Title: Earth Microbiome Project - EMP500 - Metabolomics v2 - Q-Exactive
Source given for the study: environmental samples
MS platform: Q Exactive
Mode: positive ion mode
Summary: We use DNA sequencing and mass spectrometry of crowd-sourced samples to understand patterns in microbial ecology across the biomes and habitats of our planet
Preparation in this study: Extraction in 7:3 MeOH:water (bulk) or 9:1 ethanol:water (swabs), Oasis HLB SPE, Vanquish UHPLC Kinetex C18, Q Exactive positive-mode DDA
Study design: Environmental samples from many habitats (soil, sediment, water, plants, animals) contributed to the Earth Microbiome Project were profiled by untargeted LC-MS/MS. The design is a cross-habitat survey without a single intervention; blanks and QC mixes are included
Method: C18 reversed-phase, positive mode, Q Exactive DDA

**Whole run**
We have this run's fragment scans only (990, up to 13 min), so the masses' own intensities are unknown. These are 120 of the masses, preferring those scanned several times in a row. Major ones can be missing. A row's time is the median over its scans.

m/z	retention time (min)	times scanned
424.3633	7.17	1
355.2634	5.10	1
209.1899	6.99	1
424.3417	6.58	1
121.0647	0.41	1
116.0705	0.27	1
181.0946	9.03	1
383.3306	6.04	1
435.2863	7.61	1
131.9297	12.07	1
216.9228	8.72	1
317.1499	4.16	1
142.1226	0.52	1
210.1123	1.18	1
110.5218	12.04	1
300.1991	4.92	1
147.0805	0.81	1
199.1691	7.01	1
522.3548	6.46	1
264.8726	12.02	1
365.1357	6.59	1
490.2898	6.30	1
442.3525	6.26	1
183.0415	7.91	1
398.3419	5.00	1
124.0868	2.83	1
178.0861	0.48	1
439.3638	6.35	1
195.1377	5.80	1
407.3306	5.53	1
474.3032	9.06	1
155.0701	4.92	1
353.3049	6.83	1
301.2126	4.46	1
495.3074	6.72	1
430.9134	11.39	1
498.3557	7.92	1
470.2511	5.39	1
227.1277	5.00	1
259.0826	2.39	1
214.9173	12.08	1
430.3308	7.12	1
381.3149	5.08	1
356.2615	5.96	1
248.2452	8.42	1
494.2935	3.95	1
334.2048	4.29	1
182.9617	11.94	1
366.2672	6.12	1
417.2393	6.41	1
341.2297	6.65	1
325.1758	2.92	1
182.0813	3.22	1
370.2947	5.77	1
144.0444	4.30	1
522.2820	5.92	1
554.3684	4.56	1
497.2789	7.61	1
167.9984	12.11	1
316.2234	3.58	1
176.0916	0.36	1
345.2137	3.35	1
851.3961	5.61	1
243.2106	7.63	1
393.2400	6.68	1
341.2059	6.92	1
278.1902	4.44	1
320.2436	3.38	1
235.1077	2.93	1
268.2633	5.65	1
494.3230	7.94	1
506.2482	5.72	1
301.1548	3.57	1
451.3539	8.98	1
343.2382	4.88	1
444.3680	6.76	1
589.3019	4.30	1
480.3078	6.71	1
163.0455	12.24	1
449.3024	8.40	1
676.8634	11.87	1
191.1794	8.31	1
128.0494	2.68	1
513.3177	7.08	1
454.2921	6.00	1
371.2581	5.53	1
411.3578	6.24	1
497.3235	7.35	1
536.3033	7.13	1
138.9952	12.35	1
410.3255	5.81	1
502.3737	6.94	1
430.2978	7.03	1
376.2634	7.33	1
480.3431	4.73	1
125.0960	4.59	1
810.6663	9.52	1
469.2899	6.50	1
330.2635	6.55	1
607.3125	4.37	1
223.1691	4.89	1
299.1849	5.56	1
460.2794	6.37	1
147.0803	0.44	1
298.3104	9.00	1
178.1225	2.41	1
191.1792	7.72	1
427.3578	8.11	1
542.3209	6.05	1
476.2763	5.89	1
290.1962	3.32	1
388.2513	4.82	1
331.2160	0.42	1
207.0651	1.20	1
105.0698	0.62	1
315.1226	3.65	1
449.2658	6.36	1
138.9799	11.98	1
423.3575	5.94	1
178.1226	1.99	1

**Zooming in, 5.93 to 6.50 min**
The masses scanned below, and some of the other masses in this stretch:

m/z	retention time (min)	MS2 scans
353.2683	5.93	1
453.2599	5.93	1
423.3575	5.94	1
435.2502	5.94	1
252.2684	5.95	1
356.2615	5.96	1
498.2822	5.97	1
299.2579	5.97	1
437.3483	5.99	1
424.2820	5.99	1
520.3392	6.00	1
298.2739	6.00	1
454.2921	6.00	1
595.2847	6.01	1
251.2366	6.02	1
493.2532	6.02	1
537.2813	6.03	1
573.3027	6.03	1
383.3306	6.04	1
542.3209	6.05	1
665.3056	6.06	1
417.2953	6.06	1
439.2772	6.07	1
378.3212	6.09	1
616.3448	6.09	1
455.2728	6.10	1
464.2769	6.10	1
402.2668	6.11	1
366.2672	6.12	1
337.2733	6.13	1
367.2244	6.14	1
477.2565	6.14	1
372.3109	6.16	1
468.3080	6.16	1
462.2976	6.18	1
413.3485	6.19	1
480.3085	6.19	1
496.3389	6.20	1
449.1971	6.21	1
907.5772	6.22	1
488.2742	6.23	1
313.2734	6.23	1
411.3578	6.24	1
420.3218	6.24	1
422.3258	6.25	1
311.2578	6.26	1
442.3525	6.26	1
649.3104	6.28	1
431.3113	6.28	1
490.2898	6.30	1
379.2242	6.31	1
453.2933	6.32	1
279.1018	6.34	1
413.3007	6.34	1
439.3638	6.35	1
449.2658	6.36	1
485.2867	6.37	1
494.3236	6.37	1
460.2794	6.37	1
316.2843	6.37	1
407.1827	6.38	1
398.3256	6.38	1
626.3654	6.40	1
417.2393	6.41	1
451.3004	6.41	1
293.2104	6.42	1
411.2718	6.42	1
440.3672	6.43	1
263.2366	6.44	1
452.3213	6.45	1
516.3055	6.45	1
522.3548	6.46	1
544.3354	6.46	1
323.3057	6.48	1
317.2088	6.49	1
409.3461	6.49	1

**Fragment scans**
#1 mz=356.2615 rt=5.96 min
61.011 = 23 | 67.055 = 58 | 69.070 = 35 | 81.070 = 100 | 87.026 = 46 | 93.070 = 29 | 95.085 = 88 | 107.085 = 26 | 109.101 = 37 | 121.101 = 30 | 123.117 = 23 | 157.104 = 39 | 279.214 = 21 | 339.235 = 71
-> Ion C20H38NO2S+; neutral C20H37NO2S, RDBE 3; structure open.
Peak assignments:
339.235 C20H35O2S+ (NH3 lost)
279.214 C18H31S+ (C2H7NO2 lost)
157.104 C9H17S+ (C11H21NO2 lost)
123.117 C9H15+
121.101 C9H13+
109.101 C8H13+
107.085 C8H11+
95.085 C7H11+
93.070 C7H9+
87.026 C4H7S+
81.070 C6H9+
69.070 C5H9+
67.055 C5H7+
61.011 C2H5S+

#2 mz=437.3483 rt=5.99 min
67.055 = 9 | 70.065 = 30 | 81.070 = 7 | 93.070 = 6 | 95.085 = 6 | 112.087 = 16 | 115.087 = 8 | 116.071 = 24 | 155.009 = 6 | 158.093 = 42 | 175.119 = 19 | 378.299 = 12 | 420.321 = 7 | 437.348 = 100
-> Likely formula C24H44N4O3 ([M+H]+, ion C24H45N4O3+).
Peak assignments:
437.348 precursor
420.321 C24H42N3O3+ (NH3 lost)
378.299 C23H40NO3+ (CH5N3 lost)
175.119 C6H15N4O2+
158.093 C6H12N3O2+
116.071 C5H10NO2+
115.087 C5H11N2O+
112.087 C5H10N3+
95.085 C7H11+
93.070 C7H9+
81.070 C6H9+
70.065 C4H8N+
67.055 C5H7+

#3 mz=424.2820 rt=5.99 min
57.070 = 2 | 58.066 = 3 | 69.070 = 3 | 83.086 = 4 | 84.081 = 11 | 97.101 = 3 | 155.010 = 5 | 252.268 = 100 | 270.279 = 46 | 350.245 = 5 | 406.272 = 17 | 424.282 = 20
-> Level 3: related to LPE O-16:1, with -CH2 (-14.0157 Da). (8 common, 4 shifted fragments) So [M+H]+ of C20H42NO6P. Reads as one CH2 fewer (demethylated form or lower homolog).
Peak assignments:
424.282 precursor
406.272 C20H41NO5P+ (H2O lost)
350.245 C17H37NO4P+ (C3H6O2 lost)
270.279 C17H36NO+ (C3H7O5P lost)
252.268 C17H34N+ (C3H9O6P lost)
155.010 C3H8O5P+
97.101 C7H13+
84.081 C5H10N+
83.086 C6H11+
69.070 C5H9+

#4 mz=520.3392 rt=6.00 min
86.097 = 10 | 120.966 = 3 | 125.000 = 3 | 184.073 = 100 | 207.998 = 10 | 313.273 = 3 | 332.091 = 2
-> Probably LPC 18:2, C26H50NO7P, as [M+H]+.
Peak assignments:
184.073 C5H15NO4P+
86.097 C5H12N+

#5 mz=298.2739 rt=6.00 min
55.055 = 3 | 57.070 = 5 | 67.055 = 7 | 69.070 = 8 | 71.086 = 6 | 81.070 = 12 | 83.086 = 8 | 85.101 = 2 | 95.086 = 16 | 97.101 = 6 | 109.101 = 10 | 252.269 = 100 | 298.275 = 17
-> Likely formula C18H35NO2 ([M+H]+, ion C18H36NO2+).
Peak assignments:
298.275 precursor
252.269 C17H34N+ (CH2O2 lost)
109.101 C8H13+ (C10H23NO2 lost)
97.101 C7H13+
95.086 C7H11+
83.086 C6H11+
81.070 C6H9+
71.086 C5H11+
69.070 C5H9+
67.055 C5H7+
57.070 C4H9+
Ranked candidates for C18H35NO2 [M+H]+:
0.37 2-aminooctadec-9-enoic acid, CCCCCCCCC=CCCCCCCC(N)C(=O)O
0.06 6-dodecylpiperidine-2-carboxylic acid, CCCCCCCCCCCCC1CCCC(C(=O)O)N1
0.57 something else

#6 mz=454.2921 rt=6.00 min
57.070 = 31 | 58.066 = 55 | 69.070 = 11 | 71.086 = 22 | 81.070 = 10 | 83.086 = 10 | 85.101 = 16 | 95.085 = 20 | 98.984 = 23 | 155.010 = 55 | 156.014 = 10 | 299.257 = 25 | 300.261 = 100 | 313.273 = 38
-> LPE 16:0, C21H44NO7P, [M+H]+; lysophosphatidylethanolamine by its class-specific fragments.
Peak assignments:
313.273 C19H37O3+ (C2H8NO4P lost)
155.010 C3H8O5P+
98.984 H4O4P+
95.085 C7H11+
85.101 C6H13+
83.086 C6H11+
81.070 C6H9+
71.086 C5H11+
69.070 C5H9+
58.066 C3H8N+
57.070 C4H9+

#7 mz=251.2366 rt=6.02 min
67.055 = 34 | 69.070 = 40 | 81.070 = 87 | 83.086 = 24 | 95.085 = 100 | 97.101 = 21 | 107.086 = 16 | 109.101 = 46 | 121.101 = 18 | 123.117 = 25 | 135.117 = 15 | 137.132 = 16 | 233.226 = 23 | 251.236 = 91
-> The ion is C17H31O+.
Peak assignments:
251.236 precursor
233.226 C17H29+ (H2O lost)
137.132 C10H17+ (C7H14O lost)
135.117 C10H15+ (C7H16O lost)
123.117 C9H15+ (C8H16O lost)
121.101 C9H13+ (C8H18O lost)
109.101 C8H13+ (C9H18O lost)
107.086 C8H11+ (C9H20O lost)
97.101 C7H13+ (C10H18O lost)
95.085 C7H11+ (C10H20O lost)
83.086 C6H11+ (C11H20O lost)
81.070 C6H9+ (C11H22O lost)
69.070 C5H9+ (C12H22O lost)
67.055 C5H7+ (C12H24O lost)

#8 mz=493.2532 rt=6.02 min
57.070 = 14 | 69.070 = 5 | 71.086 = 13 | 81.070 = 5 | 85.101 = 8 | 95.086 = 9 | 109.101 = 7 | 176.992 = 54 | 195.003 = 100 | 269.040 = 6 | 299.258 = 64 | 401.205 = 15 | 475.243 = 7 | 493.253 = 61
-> [M+Na]+ of LPG 15:0, C21H43O9P.
Peak assignments:
493.253 precursor
475.243 C21H41NaO8P+ (H2O lost)
299.258 C18H35O3+ (C3H8NaO6P lost)
269.040 C6H15NaO8P+
195.003 C3H9NaO6P+
176.992 C3H7NaO5P+
109.101 C8H13+
95.086 C7H11+
85.101 C6H13+
81.070 C6H9+
71.086 C5H11+
69.070 C5H9+
57.070 C4H9+

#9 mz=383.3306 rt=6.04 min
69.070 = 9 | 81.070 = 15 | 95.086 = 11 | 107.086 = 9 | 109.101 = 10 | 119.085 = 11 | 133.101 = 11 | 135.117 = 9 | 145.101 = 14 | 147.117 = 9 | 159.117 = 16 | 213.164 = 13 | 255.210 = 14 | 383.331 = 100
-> The ion is C27H43O+.
Peak assignments:
383.331 precursor
255.210 C19H27+ (C8H16O lost)
213.164 C16H21+ (C11H22O lost)
159.117 C12H15+
147.117 C11H15+
145.101 C11H13+
135.117 C10H15+
133.101 C10H13+
119.085 C9H11+
109.101 C8H13+
107.086 C8H11+
95.086 C7H11+
81.070 C6H9+
69.070 C5H9+

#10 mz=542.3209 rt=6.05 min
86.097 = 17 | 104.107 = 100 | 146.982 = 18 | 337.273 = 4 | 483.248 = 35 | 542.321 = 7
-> Appears at about the same time as scan 4, and the two masses fit one molecule, C26H50NO7P, as [M+H]+ there and [M+Na]+ here. That would make the ion C26H50NNaO7P+.
Peak assignments:
542.321 precursor
483.248 C23H41NaO7P+ (C3H9N lost)
337.273 C21H37O3+
146.982 C2H5NaO4P+
104.107 C5H14NO+
86.097 C5H12N+

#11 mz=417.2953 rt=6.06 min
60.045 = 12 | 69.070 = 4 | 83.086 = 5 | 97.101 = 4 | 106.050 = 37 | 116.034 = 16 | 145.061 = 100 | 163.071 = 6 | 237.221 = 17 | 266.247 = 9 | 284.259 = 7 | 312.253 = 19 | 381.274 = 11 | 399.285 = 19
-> Likely formula C21H40N2O6 ([M+H]+, ion C21H41N2O6+).
Peak assignments:
399.285 C21H39N2O5+ (H2O lost)
381.274 C21H37N2O4+ (2 H2O lost)
312.253 C18H34NO3+ (C3H7NO3 lost)
284.259 C17H34NO2+ (C4H7NO4 lost)
266.247 C17H32NO+ (C4H9NO5 lost)
237.221 C16H29O+ (C5H12N2O5 lost)
163.071 C5H11N2O4+
145.061 C5H9N2O3+
116.034 C4H6NO3+
106.050 C3H8NO3+
97.101 C7H13+
83.086 C6H11+
69.070 C5H9+
60.045 C2H6NO+
Ranked candidates for C21H40N2O6 [M+H]+:
0.15 CCCCCCCCCCCCCC(O)CC(=O)NCC(=O)NC(CO)C(=O)O (in silico)
0.06 CC(C)CCCCCCCCCCC(O)CC(=O)NCC(=O)NC(CO)C(=O)O (in silico)
0.79 something else

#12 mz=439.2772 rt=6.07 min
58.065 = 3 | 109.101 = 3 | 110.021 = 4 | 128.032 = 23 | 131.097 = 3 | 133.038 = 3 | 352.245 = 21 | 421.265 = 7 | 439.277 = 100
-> Appears at about the same time as scan 11, and the two masses fit one molecule, C21H40N2O6, as [M+H]+ there and [M+Na]+ here. The ion is then C21H40N2NaO6+.
Peak assignments:
439.277 precursor
352.245 C18H35NNaO4+ (C3H5NO2 lost)
133.038 C5H6N2NaO+
128.032 C3H7NNaO3+
110.021 C3H5NNaO2+
109.101 C8H13+
58.065 C3H8N+
Ranked candidates for C21H40N2O6 [M+Na]+:
0.07 CCCCCCCCCCCCCC(O)CC(=O)NCC(=O)NC(CO)C(=O)O (in silico)
0.05 CC(C)CCCCCCCCCCC(O)CC(=O)NCC(=O)NC(CO)C(=O)O (in silico)
0.88 something else

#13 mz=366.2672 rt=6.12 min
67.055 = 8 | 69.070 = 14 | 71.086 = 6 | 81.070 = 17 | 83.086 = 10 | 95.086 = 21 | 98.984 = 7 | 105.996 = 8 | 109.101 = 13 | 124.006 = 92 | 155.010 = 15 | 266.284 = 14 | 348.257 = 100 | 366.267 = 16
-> Likely formula C18H39NO4S ([M+H]+, ion C18H40NO4S+). Likely class: Organic sulfonic acids and derivatives.
Peak assignments:
366.267 precursor
348.257 C18H38NO3S+ (H2O lost)
266.284 C18H36N+
124.006 C2H6NO3S+
109.101 C8H13+
105.996 C2H4NO2S+
95.086 C7H11+
83.086 C6H11+
81.070 C6H9+
71.086 C5H11+
69.070 C5H9+
67.055 C5H7+
Ranked candidates for C18H39NO4S [M+H]+:
0.49 2-amino-3-hydroxy-octadecane-1-sulfonate, CCCCCCCCCCCCCCCC(O)C(N)CS(=O)(=O)O
0.51 something else

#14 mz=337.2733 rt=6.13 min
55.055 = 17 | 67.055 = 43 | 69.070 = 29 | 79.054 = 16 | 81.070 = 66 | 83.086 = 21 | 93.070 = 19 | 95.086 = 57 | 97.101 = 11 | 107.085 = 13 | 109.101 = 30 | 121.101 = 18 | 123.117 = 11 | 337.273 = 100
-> The ion is C21H37O3+.
Peak assignments:
337.273 precursor
123.117 C9H15+
121.101 C9H13+
109.101 C8H13+
107.085 C8H11+
97.101 C7H13+
95.086 C7H11+
93.070 C7H9+
83.086 C6H11+
81.070 C6H9+
79.054 C6H7+
69.070 C5H9+
67.055 C5H7+
55.055 C4H7+

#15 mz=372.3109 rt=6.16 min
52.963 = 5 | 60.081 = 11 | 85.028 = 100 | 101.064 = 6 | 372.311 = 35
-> The ion is C21H42NO4+.
Peak assignments:
372.311 precursor
85.028 C4H5O2+
60.081 C3H10N+

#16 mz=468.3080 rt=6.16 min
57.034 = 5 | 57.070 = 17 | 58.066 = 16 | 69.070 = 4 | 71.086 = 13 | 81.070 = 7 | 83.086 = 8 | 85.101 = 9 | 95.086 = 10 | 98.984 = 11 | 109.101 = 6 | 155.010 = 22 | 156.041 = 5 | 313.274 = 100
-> The ion is C22H47NO7P+.
Peak assignments:
313.274 C19H37O3+ (C3H10NO4P lost)
156.041 C3H11NO4P+
155.010 C3H8O5P+
109.101 C8H13+
98.984 H4O4P+
95.086 C7H11+
85.101 C6H13+
83.086 C6H11+
81.070 C6H9+
71.086 C5H11+
69.070 C5H9+
58.066 C3H8N+
57.070 C4H9+
57.034 C3H5O+

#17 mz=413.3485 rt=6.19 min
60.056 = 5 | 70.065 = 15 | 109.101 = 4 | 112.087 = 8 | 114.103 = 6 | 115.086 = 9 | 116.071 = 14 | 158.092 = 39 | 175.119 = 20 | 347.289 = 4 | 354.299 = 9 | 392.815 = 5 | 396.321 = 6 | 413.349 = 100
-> Formula C22H44N4O3, ion [M+H]+. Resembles C16:0 N-Acyl Arginine (CCCCCCCCCCCCCCCC(=O)NC(CCCNC(=N)N)C(=O)O) but not peak for peak; possibly an isomer. The spectrum does not place double bonds or branches.
Peak assignments:
413.349 precursor
396.321 C22H42N3O3+ (NH3 lost)
354.299 C21H40NO3+ (CH5N3 lost)
175.119 C6H15N4O2+
158.092 C6H12N3O2+
116.071 C5H10NO2+
115.086 C5H11N2O+
114.103 C5H12N3+
112.087 C5H10N3+
109.101 C8H13+
70.065 C4H8N+

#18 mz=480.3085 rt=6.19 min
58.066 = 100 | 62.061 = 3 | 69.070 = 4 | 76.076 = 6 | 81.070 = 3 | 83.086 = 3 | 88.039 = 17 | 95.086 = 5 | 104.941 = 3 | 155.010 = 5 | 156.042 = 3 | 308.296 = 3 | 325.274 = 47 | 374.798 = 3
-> Likely formula C23H46NO7P ([M+H]+, ion C23H47NO7P+). Likely class: Glycerophospholipids.
Peak assignments:
325.274 C20H37O3+ (C3H10NO4P lost)
155.010 C3H8O5P+
95.086 C7H11+
88.039 C3H6NO2+
76.076 C3H10NO+
58.066 C3H8N+
Ranked candidates for C23H46NO7P [M+H]+:
0.16 CCCCCCCC=CCCCCCCCC(=O)OCC(O)COP(=O)(O)OCCNC (in silico)
0.03 CCCCCCC1CC1CCCCCCCC(=O)OCC(O)COP(=O)(O)OCCNC (in silico)
0.81 something else

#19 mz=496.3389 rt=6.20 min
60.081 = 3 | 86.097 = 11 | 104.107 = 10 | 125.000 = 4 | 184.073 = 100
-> lysophosphatidylcholine; LPC 16:0; C24H50NO7P; [M+H]+.
Peak assignments:
184.073 C5H15NO4P+
125.000 C2H6O4P+
104.107 C5H14NO+
86.097 C5H12N+

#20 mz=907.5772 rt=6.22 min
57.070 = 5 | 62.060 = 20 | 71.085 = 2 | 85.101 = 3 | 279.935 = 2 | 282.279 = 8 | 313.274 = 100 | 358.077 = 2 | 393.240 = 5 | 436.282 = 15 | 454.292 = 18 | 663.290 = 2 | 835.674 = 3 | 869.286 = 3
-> The ion is C42H89N2O14P2+.
Peak assignments:
454.292 C21H45NO7P+
436.282 C21H43NO6P+
393.240 C19H38O6P+
313.274 C19H37O3+
282.279 C18H36NO+
62.060 C2H8NO+
57.070 C4H9+

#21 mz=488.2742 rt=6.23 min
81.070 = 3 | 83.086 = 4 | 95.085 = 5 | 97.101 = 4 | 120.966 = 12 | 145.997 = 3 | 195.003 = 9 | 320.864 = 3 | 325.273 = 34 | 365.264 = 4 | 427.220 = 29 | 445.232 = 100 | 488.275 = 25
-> Likely formula C22H44NO7P ([M+Na]+, ion C22H44NNaO7P+).
Peak assignments:
488.275 precursor
445.232 C20H39NaO7P+ (C2H5N lost)
325.273 C20H37O3+ (C2H7NNaO4P lost)
195.003 C3H9NaO6P+
95.085 C7H11+

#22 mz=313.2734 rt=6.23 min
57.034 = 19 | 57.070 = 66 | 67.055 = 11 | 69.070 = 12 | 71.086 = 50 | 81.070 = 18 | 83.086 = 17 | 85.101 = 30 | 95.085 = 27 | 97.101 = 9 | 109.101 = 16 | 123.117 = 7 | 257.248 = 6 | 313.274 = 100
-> The ion is C19H37O3+.
Peak assignments:
313.274 precursor
257.248 C16H33O2+ (C3H4O lost)
123.117 C9H15+ (C10H22O3 lost)
109.101 C8H13+
97.101 C7H13+
95.085 C7H11+
85.101 C6H13+
83.086 C6H11+
81.070 C6H9+
71.086 C5H11+
69.070 C5H9+
67.055 C5H7+
57.070 C4H9+
57.034 C3H5O+

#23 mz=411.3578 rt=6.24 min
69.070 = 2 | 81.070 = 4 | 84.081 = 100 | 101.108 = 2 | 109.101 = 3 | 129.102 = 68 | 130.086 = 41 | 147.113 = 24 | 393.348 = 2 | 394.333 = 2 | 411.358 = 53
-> Likely formula C24H46N2O3 ([M+H]+, ion C24H47N2O3+).
Peak assignments:
411.358 precursor
147.113 C6H15N2O2+
130.086 C6H12NO2+
129.102 C6H13N2O+
84.081 C5H10N+

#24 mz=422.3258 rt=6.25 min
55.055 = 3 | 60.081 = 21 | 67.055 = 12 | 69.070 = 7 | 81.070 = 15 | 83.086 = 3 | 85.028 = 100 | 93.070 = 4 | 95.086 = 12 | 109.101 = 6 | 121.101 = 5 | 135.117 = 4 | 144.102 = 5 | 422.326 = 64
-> The ion is C25H44NO4+.
Peak assignments:
422.326 precursor
144.102 C7H14NO2+
121.101 C9H13+
109.101 C8H13+
95.086 C7H11+
85.028 C4H5O2+
81.070 C6H9+
69.070 C5H9+
67.055 C5H7+
60.081 C3H10N+

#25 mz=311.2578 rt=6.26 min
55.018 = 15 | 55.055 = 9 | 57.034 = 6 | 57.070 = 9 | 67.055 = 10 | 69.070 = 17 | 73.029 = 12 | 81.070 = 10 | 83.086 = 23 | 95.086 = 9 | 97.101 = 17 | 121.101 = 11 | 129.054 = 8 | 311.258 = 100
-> The ion is C19H35O3+.
Peak assignments:
311.258 precursor
129.054 C6H9O3+ (C13H26 lost)
121.101 C9H13+ (C10H22O3 lost)
97.101 C7H13+
95.086 C7H11+
83.086 C6H11+
81.070 C6H9+
73.029 C3H5O2+
69.070 C5H9+
67.055 C5H7+
57.070 C4H9+
57.034 C3H5O+
55.055 C4H7+
55.018 C3H3O+

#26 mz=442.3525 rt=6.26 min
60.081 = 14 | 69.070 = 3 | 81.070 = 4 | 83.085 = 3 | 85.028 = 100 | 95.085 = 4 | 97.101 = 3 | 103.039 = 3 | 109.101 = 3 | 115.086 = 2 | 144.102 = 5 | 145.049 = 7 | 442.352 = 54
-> acylcarnitine; CAR 18:1;O; C25H47NO5; [M+H]+. Only the carbons, unsaturation and extra oxygens of the chain are known.
Peak assignments:
442.352 precursor
145.049 C6H9O4+
144.102 C7H14NO2+
85.028 C4H5O2+
81.070 C6H9+
60.081 C3H10N+

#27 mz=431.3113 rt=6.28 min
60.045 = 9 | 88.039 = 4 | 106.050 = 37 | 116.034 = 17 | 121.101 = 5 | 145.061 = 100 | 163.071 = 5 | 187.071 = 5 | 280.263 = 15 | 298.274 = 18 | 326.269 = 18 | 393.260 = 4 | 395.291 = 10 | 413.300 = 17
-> Likely formula C22H42N2O6 ([M+H]+, ion C22H43N2O6+).
Peak assignments:
413.300 C22H41N2O5+ (H2O lost)
395.291 C22H39N2O4+ (2 H2O lost)
326.269 C19H36NO3+ (C3H7NO3 lost)
298.274 C18H36NO2+ (C4H7NO4 lost)
280.263 C18H34NO+ (C4H9NO5 lost)
187.071 C7H11N2O4+
163.071 C5H11N2O4+
145.061 C5H9N2O3+
121.101 C9H13+
116.034 C4H6NO3+
106.050 C3H8NO3+
88.039 C3H6NO2+
60.045 C2H6NO+

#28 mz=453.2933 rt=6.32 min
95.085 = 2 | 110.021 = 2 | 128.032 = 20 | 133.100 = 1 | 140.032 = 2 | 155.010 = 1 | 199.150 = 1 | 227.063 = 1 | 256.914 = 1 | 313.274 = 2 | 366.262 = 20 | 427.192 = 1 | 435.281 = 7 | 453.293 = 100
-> Elutes with scan 27, and the two masses fit one molecule, C22H42N2O6, as [M+H]+ there and [M+Na]+ here. The ion is then C22H42N2NaO6+.
Peak assignments:
453.293 precursor
366.262 C19H37NNaO4+ (C3H5NO2 lost)
313.274 C19H37O3+ (C3H5N2NaO3 lost)
227.063 C7H12N2NaO5+
140.032 C4H7NNaO3+
133.100 C10H13+
128.032 C3H7NNaO3+
110.021 C3H5NNaO2+
95.085 C7H11+
Ranked candidates for C22H42N2O6 [M+Na]+:
0.44 N-3-hydroxy-13-methyl-hexadecanoyl glycyl-serine, CC(C)CCCCCCCCCCCC(O)CC(=O)NCC(=O)NC(CO)C(=O)O
0.05 CCCCCCCCCCCCCCC(O)CC(=O)NCC(=O)NC(CO)C(=O)O (in silico)
0.51 something else

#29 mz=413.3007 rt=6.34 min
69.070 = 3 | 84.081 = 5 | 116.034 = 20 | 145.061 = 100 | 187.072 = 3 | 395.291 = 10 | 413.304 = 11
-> Elutes with scan 27, and together they fit one molecule, C22H42N2O6, as [M+H]+ there and [M+H-H2O]+ here. So this ion is probably C22H41N2O5+.
Peak assignments:
413.304 precursor
395.291 C22H39N2O4+ (H2O lost)
145.061 C5H9N2O3+
116.034 C4H6NO3+
84.081 C5H10N+

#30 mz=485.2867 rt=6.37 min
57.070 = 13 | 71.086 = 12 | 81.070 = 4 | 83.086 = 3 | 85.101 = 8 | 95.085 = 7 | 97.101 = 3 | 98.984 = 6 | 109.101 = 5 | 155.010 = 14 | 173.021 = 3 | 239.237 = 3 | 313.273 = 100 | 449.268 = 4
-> C22H45O9P, [M+H]+: LPG 16:0 or an isomer (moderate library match). Branching and the place of the chain on the backbone are not determined.
Peak assignments:
313.273 C19H37O3+ (C3H9O6P lost)
239.237 C16H31O+
173.021 C3H10O6P+
155.010 C3H8O5P+
109.101 C8H13+

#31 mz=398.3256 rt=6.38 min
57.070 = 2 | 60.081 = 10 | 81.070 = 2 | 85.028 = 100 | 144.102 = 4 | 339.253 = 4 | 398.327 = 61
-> CAR 16:1, C23H43NO4, [M+H]+; acylcarnitine by its class-specific fragments.
Peak assignments:
398.327 precursor
339.253 C20H35O4+ (C3H9N lost)
144.102 C7H14NO2+
85.028 C4H5O2+
60.081 C3H10N+

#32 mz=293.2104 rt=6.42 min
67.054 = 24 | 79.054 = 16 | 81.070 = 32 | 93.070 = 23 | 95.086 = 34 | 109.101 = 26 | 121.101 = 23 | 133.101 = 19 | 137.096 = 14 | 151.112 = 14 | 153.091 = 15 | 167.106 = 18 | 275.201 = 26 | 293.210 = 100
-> The ion is C18H29O3+. Likely class: Fatty Acyls.
Peak assignments:
293.210 precursor
167.106 C10H15O2+ (C8H14O lost)
153.091 C9H13O2+ (C9H16O lost)
151.112 C10H15O+ (C8H14O2 lost)
137.096 C9H13O+ (C9H16O2 lost)
133.101 C10H13+ (C8H16O3 lost)
121.101 C9H13+ (C9H16O3 lost)
109.101 C8H13+ (C10H16O3 lost)
95.086 C7H11+ (C11H18O3 lost)
93.070 C7H9+
81.070 C6H9+
79.054 C6H7+
67.054 C5H7+

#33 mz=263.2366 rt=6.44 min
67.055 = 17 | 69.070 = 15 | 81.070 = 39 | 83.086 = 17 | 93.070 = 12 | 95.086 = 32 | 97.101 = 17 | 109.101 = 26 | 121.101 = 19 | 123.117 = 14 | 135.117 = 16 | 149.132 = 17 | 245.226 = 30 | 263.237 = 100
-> The ion is C18H31O+.
Peak assignments:
263.237 precursor
245.226 C18H29+ (H2O lost)
149.132 C11H17+ (C7H14O lost)
135.117 C10H15+ (C8H16O lost)
123.117 C9H15+ (C9H16O lost)
121.101 C9H13+ (C9H18O lost)
109.101 C8H13+ (C10H18O lost)
97.101 C7H13+ (C11H18O lost)
95.086 C7H11+ (C11H20O lost)
93.070 C7H9+ (C11H22O lost)
83.086 C6H11+ (C12H20O lost)
81.070 C6H9+ (C12H22O lost)
69.070 C5H9+ (C13H22O lost)
67.055 C5H7+ (C13H24O lost)

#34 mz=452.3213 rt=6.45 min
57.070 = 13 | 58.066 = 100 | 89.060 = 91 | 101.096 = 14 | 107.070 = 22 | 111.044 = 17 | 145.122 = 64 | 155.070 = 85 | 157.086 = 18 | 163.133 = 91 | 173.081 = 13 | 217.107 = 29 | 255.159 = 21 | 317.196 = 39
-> The ion is C22H46NO8+.
Peak assignments:
217.107 C10H17O5+
173.081 C8H13O4+
163.133 C8H19O3+
157.086 C8H13O3+
155.070 C8H11O3+
145.122 C8H17O2+
111.044 C6H7O2+
107.070 C4H11O3+
101.096 C6H13O+
89.060 C4H9O2+
57.070 C4H9+

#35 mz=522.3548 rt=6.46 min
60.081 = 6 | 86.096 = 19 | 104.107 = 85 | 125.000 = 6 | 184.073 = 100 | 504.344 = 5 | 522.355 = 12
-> Lipid: LPC 18:1 (C26H52NO7P, [M+H]+).
Peak assignments:
522.355 precursor
504.344 C26H51NO6P+ (H2O lost)
184.073 C5H15NO4P+
125.000 C2H6O4P+
104.107 C5H14NO+
86.096 C5H12N+
60.081 C3H10N+

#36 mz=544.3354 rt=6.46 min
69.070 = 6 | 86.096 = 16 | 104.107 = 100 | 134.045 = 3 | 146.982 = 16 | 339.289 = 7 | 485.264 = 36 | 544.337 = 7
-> Comes out with scan 35, and together they fit one molecule, C26H52NO7P, as [M+H]+ there and [M+Na]+ here. [M+Na]+ of LPC 18:1, C26H52NO7P; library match, given at the level the spectrum supports.
Peak assignments:
544.337 precursor
485.264 C23H43NaO7P+ (C3H9N lost)
339.289 C21H39O3+
146.982 C2H5NaO4P+
104.107 C5H14NO+
86.096 C5H12N+

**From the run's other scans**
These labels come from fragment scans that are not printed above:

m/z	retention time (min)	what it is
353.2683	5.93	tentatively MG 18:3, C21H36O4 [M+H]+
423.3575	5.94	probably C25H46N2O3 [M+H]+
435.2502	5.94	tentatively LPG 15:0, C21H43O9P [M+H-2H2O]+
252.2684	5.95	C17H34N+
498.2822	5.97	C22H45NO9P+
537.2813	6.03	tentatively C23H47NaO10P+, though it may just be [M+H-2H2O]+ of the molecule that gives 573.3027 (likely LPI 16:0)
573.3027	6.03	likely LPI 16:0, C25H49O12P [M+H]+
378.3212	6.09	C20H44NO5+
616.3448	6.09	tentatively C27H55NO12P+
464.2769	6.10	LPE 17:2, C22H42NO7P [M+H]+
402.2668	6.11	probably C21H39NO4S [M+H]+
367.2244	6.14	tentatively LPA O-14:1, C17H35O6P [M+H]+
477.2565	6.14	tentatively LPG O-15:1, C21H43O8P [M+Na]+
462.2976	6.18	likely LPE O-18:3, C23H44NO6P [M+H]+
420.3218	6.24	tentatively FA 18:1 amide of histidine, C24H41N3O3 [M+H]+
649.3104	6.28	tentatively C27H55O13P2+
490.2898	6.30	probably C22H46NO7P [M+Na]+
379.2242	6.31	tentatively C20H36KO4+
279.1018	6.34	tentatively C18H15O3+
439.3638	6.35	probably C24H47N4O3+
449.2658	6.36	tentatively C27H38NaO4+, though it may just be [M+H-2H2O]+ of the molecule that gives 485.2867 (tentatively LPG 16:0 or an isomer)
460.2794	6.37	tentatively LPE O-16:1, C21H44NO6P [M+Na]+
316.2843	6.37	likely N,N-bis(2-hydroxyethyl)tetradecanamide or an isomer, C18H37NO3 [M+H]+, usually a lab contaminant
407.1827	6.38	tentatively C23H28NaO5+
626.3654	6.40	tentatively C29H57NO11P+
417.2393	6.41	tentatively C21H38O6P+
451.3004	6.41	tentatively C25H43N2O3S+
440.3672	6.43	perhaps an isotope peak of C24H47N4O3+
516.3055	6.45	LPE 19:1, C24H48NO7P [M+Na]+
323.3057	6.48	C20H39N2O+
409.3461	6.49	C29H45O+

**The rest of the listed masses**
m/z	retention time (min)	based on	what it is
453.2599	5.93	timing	probably [M+H-H2O]+ of the molecule that gives 435.2502 (tentatively LPG 15:0)
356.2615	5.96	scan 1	C20H38NO2S+
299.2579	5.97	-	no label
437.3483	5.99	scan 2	probably C24H44N4O3 [M+H]+
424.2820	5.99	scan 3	probably C20H42NO6P [M+H]+
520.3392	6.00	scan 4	likely LPC 18:2, C26H50NO7P [M+H]+
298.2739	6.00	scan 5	probably C18H35NO2 [M+H]+
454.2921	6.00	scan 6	LPE 16:0, C21H44NO7P [M+H]+
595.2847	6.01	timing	probably [M+Na]+ of the molecule that gives 573.3027 (likely LPI 16:0)
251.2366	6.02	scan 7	C17H31O+
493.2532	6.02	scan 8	LPG 15:0, C21H43O9P [M+Na]+
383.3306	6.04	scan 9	C27H43O+
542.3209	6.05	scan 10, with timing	probably [M+Na]+ of the molecule that gives 520.3392 (likely LPC 18:2)
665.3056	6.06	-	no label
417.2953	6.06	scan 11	probably C21H40N2O6 [M+H]+
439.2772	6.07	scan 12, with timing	probably [M+Na]+ of the molecule that gives 417.2953 (C21H40N2O6)
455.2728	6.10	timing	probably [M+H]+ of the molecule that gives 477.2565 (tentatively LPG O-15:1)
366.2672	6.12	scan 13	probably C18H39NO4S [M+H]+
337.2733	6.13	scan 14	C21H37O3+
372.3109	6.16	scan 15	C21H42NO4+
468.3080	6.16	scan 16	C22H47NO7P+
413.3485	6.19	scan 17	tentatively C16:0 N-Acyl Arginine or an isomer, C22H44N4O3 [M+H]+
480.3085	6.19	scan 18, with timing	probably C23H46NO7P [M+H]+, though it may just be [M+K]+ of the molecule that gives 442.3525 (CAR 18:1;O)
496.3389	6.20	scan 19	LPC 16:0, C24H50NO7P [M+H]+
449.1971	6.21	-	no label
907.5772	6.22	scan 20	C42H89N2O14P2+
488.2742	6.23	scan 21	probably C22H44NO7P [M+Na]+
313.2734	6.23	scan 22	C19H37O3+
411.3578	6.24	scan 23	probably C24H46N2O3 [M+H]+
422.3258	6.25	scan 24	C25H44NO4+
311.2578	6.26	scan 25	C19H35O3+
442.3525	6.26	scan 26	CAR 18:1;O, C25H47NO5 [M+H]+
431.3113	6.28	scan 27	probably C22H42N2O6 [M+H]+
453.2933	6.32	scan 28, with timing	probably [M+Na]+ of the molecule that gives 431.3113 (C22H42N2O6)
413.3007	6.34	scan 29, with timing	probably [M+H-H2O]+ of the molecule that gives 431.3113 (C22H42N2O6)
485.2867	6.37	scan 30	tentatively LPG 16:0 or an isomer, C22H45O9P [M+H]+
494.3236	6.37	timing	probably [M+H]+ of the molecule that gives 516.3055 (LPE 19:1)
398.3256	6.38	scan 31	CAR 16:1, C23H43NO4 [M+H]+
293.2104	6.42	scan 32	C18H29O3+
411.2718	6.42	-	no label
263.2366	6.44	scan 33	C18H31O+
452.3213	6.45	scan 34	C22H46NO8+
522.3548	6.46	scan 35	LPC 18:1, C26H52NO7P [M+H]+
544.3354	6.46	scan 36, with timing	probably [M+Na]+ of the molecule that gives 522.3548 (LPC 18:1)
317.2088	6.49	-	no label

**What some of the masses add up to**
- At 5.94 min, 2 masses probably come from one molecule, tentatively LPG 15:0 (C21H43O9P): 435.2502 [M+H-2H2O]+ and 453.2599 [M+H-H2O]+.
- At 6.00 min, 2 masses probably come from one molecule, likely LPC 18:2 (C26H50NO7P): 520.3392 [M+H]+ and 542.3209 [M+Na]+.
- At 6.03 min, 2 masses probably come from one molecule, likely LPI 16:0 (C25H49O12P): 573.3027 [M+H]+ and 595.2847 [M+Na]+.
- At 6.06 min, 2 masses probably come from one molecule, C21H40N2O6: 417.2953 [M+H]+ and 439.2772 [M+Na]+.
- At 6.14 min, 2 masses probably come from one molecule, tentatively LPG O-15:1 (C21H43O8P): 477.2565 [M+Na]+ and 455.2728 [M+H]+.
- At 6.28 min, 3 masses probably come from one molecule, C22H42N2O6: 431.3113 [M+H]+, 453.2933 [M+Na]+ and 413.3007 [M+H-H2O]+.
- At 6.45 min, 2 masses probably come from one molecule, LPE 19:1 (C24H48NO7P): 516.3055 [M+Na]+ and 494.3236 [M+H]+.
- At 6.46 min, 2 masses probably come from one molecule, LPC 18:1 (C26H52NO7P): 522.3548 [M+H]+ and 544.3354 [M+Na]+.